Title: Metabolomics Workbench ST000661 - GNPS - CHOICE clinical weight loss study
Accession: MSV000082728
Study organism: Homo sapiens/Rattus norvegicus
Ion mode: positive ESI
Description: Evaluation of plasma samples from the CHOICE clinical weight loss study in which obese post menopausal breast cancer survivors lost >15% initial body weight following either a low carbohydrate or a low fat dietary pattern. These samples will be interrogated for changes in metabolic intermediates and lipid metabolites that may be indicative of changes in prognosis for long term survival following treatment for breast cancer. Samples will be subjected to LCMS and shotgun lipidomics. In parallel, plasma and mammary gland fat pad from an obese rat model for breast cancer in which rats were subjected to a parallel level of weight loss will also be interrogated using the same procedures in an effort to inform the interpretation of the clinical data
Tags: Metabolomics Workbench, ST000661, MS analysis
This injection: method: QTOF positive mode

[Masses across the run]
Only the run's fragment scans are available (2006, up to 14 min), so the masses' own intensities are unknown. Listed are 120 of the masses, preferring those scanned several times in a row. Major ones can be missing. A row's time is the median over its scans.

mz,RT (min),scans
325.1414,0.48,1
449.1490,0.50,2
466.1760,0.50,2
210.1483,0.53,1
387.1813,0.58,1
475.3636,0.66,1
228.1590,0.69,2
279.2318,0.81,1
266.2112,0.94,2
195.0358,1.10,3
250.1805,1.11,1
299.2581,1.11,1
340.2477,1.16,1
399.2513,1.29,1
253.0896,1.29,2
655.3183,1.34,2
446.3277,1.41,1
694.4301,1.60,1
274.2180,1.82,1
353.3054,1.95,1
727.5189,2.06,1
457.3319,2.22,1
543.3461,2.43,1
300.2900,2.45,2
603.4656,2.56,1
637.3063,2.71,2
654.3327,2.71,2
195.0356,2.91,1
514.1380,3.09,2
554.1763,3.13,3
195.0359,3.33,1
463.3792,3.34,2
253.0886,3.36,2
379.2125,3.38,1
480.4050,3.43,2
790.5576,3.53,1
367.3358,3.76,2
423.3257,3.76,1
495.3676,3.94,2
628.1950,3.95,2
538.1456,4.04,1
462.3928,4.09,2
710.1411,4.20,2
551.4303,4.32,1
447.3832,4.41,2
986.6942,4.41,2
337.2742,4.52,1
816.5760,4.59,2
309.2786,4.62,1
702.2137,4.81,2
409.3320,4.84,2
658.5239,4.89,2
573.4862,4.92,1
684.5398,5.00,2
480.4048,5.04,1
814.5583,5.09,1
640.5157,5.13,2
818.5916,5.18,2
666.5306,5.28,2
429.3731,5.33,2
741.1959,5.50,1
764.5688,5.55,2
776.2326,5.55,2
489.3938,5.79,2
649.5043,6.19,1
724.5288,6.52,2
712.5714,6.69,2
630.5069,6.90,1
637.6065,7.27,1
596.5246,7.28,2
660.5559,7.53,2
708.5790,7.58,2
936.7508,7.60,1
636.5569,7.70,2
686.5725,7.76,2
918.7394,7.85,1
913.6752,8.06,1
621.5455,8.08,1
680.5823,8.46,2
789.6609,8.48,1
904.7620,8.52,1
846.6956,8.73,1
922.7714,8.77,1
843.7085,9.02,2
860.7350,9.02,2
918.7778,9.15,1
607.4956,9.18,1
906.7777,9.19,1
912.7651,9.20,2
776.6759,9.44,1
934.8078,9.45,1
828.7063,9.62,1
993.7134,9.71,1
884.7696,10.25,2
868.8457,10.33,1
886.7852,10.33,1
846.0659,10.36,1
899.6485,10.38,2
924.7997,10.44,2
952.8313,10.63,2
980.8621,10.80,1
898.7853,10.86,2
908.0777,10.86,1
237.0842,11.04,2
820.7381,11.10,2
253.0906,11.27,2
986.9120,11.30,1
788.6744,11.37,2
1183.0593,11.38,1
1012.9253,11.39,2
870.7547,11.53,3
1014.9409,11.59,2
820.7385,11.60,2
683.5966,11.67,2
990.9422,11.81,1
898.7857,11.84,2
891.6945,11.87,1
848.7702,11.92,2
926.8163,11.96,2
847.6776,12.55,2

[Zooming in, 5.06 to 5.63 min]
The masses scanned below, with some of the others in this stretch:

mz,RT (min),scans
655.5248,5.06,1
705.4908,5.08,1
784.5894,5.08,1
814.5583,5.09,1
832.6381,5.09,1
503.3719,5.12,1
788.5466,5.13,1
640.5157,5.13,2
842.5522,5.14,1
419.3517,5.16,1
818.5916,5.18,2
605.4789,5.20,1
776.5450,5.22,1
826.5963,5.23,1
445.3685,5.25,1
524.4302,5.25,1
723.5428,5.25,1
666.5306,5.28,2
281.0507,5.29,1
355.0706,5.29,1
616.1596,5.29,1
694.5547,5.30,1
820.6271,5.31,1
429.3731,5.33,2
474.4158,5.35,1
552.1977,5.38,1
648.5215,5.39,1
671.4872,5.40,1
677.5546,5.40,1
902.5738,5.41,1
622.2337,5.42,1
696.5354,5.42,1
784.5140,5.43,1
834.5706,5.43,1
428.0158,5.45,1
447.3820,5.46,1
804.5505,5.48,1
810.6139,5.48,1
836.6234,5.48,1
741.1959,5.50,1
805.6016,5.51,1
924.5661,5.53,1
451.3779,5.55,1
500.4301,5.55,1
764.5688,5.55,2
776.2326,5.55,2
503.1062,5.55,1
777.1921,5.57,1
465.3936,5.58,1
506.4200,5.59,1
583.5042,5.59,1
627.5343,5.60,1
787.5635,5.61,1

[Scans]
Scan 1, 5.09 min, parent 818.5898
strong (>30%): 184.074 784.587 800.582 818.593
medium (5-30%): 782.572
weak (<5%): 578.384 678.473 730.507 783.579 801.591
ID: Tentatively the lipid PC 36:2;O2 (C44H84NO10P, [M+H]+).
Fragment ions: 184.074: C5H15NO4P+; 730.507: C39H73NO9P+ (loss of C5H12O); 782.572: C44H81NO8P+ (loss of 2 H2O); 800.582: C44H83NO9P+ (loss of H2O); 818.593: precursor

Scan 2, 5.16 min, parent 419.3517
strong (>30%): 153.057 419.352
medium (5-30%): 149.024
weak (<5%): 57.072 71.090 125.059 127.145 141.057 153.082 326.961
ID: Ion formula probably C27H47O3+. Possibly formed in the source.

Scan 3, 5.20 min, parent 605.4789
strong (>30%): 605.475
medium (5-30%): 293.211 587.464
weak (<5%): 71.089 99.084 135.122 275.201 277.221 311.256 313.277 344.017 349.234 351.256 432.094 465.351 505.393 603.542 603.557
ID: Ion formula probably C37H65O6+. A better scan would help confirm this.

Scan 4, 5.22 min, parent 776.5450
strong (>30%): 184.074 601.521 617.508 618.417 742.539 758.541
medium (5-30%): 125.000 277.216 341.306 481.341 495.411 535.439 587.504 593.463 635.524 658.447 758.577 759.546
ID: Ion formula probably C41H79NO10P+.
Fragment ions: 125.000: C2H6O4P+; 184.074: C5H15NO4P+; 277.216: C18H29O2+; 341.306: C21H41O3+; 535.439: C33H59O5+; 587.504: C38H67O4+; 601.521: C39H69O4+; 617.508: C39H70O3P+; 618.417: C32H61NO8P+ (loss of C9H18O2); 635.524: C39H71O6+ (loss of C2H8NO4P); 658.447: C35H65NO8P+ (loss of C6H14O2)

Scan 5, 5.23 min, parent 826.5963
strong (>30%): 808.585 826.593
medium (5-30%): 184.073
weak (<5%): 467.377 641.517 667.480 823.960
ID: Ion C46H85NO9P+, likely [M+H]+ of C46H84NO9P; structure open. Class: Glycerophospholipids. A better scan would help confirm this.
Fragment ions: 184.073: C5H15NO4P+; 641.517: C41H69O5+; 808.585: C46H83NO8P+ (loss of H2O); 826.593: precursor

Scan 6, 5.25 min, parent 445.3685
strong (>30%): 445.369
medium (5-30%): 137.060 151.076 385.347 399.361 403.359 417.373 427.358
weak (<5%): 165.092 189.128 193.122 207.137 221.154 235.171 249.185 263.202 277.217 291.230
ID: Composition C29H49O3+; not identified further. Class: Prenol lipids.
Fragment ions: 137.060: C8H9O2+; 151.076: C9H11O2+; 165.092: C10H13O2+; 189.128: C13H17O+; 221.154: C14H21O2+; 235.171: C15H23O2+; 249.185: C16H25O2+ (loss of C13H24O); 263.202: C17H27O2+ (loss of C12H22O); 277.217: C18H29O2+ (loss of C11H20O); 385.347: C27H45O+ (loss of C2H4O2); 399.361: C28H47O+ (loss of CH2O2); 403.359: C27H47O2+ (loss of C2H2O); 417.373: C28H49O2+ (loss of CO); 427.358: C29H47O2+ (loss of H2O); 445.369: precursor

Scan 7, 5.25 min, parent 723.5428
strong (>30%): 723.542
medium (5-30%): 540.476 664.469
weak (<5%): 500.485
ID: Tentatively the lipid SM 34:2;O2 (C39H77N2O6P, [M+Na]+).
Fragment ions: 540.476: C34H63NNaO2+ (loss of C5H14NO4P); 664.469: C36H68NNaO6P+ (loss of C3H9N); 723.542: precursor

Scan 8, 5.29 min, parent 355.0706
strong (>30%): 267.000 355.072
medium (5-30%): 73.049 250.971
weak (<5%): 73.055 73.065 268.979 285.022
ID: Likely siloxane background ion.

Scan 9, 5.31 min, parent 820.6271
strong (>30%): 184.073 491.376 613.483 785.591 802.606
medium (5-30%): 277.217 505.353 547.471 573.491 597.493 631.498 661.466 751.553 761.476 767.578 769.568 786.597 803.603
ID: Mass differences fit NH3 to 803.603, H2O + NH3 to 785.591.

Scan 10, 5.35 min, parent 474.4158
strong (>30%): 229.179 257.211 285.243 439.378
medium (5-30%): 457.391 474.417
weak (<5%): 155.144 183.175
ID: Level 3: DG 24:0 | C27H52O5 | [M+NH4]+.
Fragment ions: 257.211: C15H29O3+; 285.243: C17H33O3+ (loss of C10H23NO2); 439.378: C27H51O4+ (loss of H2O + NH3); 457.391: C27H53O5+ (loss of NH3); 474.417: precursor

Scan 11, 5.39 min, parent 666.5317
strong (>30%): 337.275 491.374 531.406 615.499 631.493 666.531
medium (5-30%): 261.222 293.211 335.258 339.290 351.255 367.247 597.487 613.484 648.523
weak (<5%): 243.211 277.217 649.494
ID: Ion formula probably C39H72NO7+.
Fragment ions: 261.222: C18H29O+; 277.217: C18H29O2+; 293.211: C18H29O3+; 335.258: C21H35O3+; 337.275: C21H37O3+; 339.290: C21H39O3+; 351.255: C21H35O4+; 367.247: C21H35O5+; 491.374: C30H51O5+ (loss of C9H21NO2); 613.484: C39H65O5+ (loss of 2 H2O + NH3); 631.493: C39H67O6+ (loss of H2O + NH3); 648.523: C39H70NO6+ (loss of H2O); 666.531: precursor

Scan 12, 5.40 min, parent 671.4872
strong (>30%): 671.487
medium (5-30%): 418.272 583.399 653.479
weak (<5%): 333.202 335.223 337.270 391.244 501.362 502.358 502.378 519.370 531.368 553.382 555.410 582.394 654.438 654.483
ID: Ion formula probably C39H68NaO7+.
Fragment ions: 335.223: C20H31O4+; 583.399: C34H56NaO6+ (loss of C5H12O); 653.479: C39H66NaO6+ (loss of H2O); 671.487: precursor

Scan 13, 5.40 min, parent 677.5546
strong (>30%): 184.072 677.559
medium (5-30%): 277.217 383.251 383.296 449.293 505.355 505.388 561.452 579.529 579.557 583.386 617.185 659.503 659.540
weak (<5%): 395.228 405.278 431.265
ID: Ion formula probably C37H78N2O6P+. A better scan would help confirm this.

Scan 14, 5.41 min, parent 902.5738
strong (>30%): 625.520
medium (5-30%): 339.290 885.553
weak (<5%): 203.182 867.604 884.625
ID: phosphatidylinositol; PI 38:5; C47H81O13P; [M+NH4]+. Sum composition; the individual chains are not resolved.
Fragment ions: 339.290: C21H39O3+; 885.553: C47H82O13P+ (loss of NH3)

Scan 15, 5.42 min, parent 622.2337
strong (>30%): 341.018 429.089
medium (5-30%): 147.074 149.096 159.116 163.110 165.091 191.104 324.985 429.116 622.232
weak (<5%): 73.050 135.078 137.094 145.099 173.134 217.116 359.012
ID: Likely siloxane background ion.

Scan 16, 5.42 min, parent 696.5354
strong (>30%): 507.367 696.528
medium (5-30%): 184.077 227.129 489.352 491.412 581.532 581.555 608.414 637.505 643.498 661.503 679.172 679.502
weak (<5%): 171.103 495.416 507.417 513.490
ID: Mass differences fit H2O + NH3 to 661.503. Small ions: 171.103 C9H15O3+.

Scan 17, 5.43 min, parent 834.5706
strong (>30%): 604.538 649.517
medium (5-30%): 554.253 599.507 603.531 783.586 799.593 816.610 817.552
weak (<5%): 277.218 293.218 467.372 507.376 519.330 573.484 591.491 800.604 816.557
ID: Ion formula probably C48H76N5O7+. Another ion of the same compound would help confirm this.
Fragment ions: 293.218: C12H29N4O4+; 573.484: C32H65N2O6+; 649.517: C38H69N2O6+ (loss of C10H7N3O); 817.552: C48H73N4O7+ (loss of NH3)

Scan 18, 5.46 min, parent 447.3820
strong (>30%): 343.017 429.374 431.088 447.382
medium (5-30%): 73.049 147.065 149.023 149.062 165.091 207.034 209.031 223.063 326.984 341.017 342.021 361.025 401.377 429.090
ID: Ion formula probably C29H51O3+. Much of the strong signal is not assigned to this ion.

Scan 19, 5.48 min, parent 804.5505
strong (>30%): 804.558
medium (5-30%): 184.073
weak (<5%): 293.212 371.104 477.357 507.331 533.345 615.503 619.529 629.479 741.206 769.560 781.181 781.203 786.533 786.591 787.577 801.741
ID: phosphatidylcholine; PC 38:7; C46H78NO8P; [M+H]+.
Fragment ions: 184.073: C5H15NO4P+; 293.212: C18H29O3+; 477.357: C29H49O5+; 619.529: C39H71O5+ (loss of C7H8NO3P); 804.558: precursor

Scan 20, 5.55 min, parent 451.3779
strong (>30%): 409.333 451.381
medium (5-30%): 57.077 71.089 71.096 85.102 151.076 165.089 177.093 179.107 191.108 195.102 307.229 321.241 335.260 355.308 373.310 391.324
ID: Ion formula probably C28H51O4+. A better scan would help confirm this.
Fragment ions: 85.102: C6H13+; 151.076: C9H11O2+; 179.107: C11H15O2+; 191.108: C12H15O2+; 195.102: C11H15O3+; 307.229: C19H31O3+ (loss of C9H20O); 335.260: C21H35O3+ (loss of C7H16O); 373.310: C25H41O2+; 409.333: C25H45O4+ (loss of C3H6); 451.381: precursor

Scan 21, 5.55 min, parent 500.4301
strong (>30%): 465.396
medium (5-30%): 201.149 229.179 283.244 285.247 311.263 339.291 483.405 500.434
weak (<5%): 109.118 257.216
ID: diacylglycerol; DG 26:1; C29H54O5; [M+NH4]+. Only the total of carbons and double bonds is known.
Fragment ions: 201.149: C11H21O3+; 339.291: C21H39O3+ (loss of C8H19NO2); 465.396: C29H53O4+ (loss of H2O + NH3); 483.405: C29H55O5+ (loss of NH3); 500.434: precursor

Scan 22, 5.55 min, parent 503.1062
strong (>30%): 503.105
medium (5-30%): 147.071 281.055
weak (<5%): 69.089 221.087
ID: Likely siloxane background ion. A better scan would help confirm this.

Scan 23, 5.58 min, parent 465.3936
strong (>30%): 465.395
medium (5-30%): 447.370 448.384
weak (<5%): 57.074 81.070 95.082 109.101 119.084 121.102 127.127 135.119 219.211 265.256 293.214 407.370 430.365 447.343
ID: Small ions: 121.102 C9H13+, 109.101 C8H13+, 81.070 C6H9+.

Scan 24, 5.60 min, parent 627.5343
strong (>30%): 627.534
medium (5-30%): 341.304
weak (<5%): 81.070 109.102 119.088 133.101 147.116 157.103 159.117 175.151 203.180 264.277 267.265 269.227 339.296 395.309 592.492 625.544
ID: Ion formula probably C41H71O4+. Class: Glycerolipids.
Fragment ions: 81.070: C6H9+; 109.102: C8H13+; 133.101: C10H13+; 159.117: C12H15+; 203.180: C15H23+; 269.227: C20H29+; 341.304: C21H41O3+; 627.534: precursor

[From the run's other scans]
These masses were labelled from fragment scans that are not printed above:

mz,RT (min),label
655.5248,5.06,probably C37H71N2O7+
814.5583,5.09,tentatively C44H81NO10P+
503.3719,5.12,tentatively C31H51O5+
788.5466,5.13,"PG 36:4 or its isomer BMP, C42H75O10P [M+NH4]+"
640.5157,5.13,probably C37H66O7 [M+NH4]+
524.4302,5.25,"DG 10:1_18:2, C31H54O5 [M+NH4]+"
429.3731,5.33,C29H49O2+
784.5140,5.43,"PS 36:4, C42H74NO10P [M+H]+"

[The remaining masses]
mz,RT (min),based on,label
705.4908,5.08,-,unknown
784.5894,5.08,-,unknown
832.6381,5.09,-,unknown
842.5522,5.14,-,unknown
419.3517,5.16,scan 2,tentatively C27H47O3+
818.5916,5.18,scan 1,"tentatively PC 36:2;O2, C44H84NO10P [M+H]+"
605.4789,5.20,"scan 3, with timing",probably [M+H-H2O]+ of the molecule that gives 640.5157 (C37H66O7)
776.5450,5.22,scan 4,tentatively C41H79NO10P+
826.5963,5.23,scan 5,probably C46H84NO9P [M+H]+
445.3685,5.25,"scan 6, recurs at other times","C29H49O3+ (perhaps background, or a peak's tail)"
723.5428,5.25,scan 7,"tentatively SM 34:2;O2, C39H77N2O6P [M+Na]+"
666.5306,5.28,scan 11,tentatively C39H72NO7+
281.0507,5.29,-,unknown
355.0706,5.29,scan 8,probably a siloxane background ion
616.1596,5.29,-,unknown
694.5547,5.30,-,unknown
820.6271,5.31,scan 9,unknown
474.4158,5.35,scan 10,"DG 24:0, C27H52O5 [M+NH4]+"
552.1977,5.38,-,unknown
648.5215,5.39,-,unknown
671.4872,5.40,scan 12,tentatively C39H68NaO7+
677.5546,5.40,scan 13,tentatively C37H78N2O6P+
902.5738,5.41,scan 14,"PI 38:5, C47H81O13P [M+NH4]+"
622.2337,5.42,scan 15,probably a siloxane background ion
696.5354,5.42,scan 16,unknown
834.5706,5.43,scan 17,tentatively C48H76N5O7+
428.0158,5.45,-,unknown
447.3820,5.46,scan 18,tentatively C29H51O3+ (the spectrum may be mixed)
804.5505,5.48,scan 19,"PC 38:7, C46H78NO8P [M+H]+"
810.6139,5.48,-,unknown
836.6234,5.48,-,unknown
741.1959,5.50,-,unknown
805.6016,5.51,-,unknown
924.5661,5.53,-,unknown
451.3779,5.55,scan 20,tentatively C28H51O4+
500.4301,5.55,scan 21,"DG 26:1, C29H54O5 [M+NH4]+"
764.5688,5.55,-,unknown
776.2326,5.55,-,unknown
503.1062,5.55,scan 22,probably a siloxane background ion
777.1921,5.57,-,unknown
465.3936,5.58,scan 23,unknown
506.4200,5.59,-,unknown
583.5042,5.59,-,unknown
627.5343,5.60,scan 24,tentatively C41H71O4+
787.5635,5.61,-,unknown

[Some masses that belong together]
- At 5.13 min, 2 masses probably come from one molecule, C37H66O7: 640.5157 [M+NH4]+ and 605.4789 [M+H-H2O]+.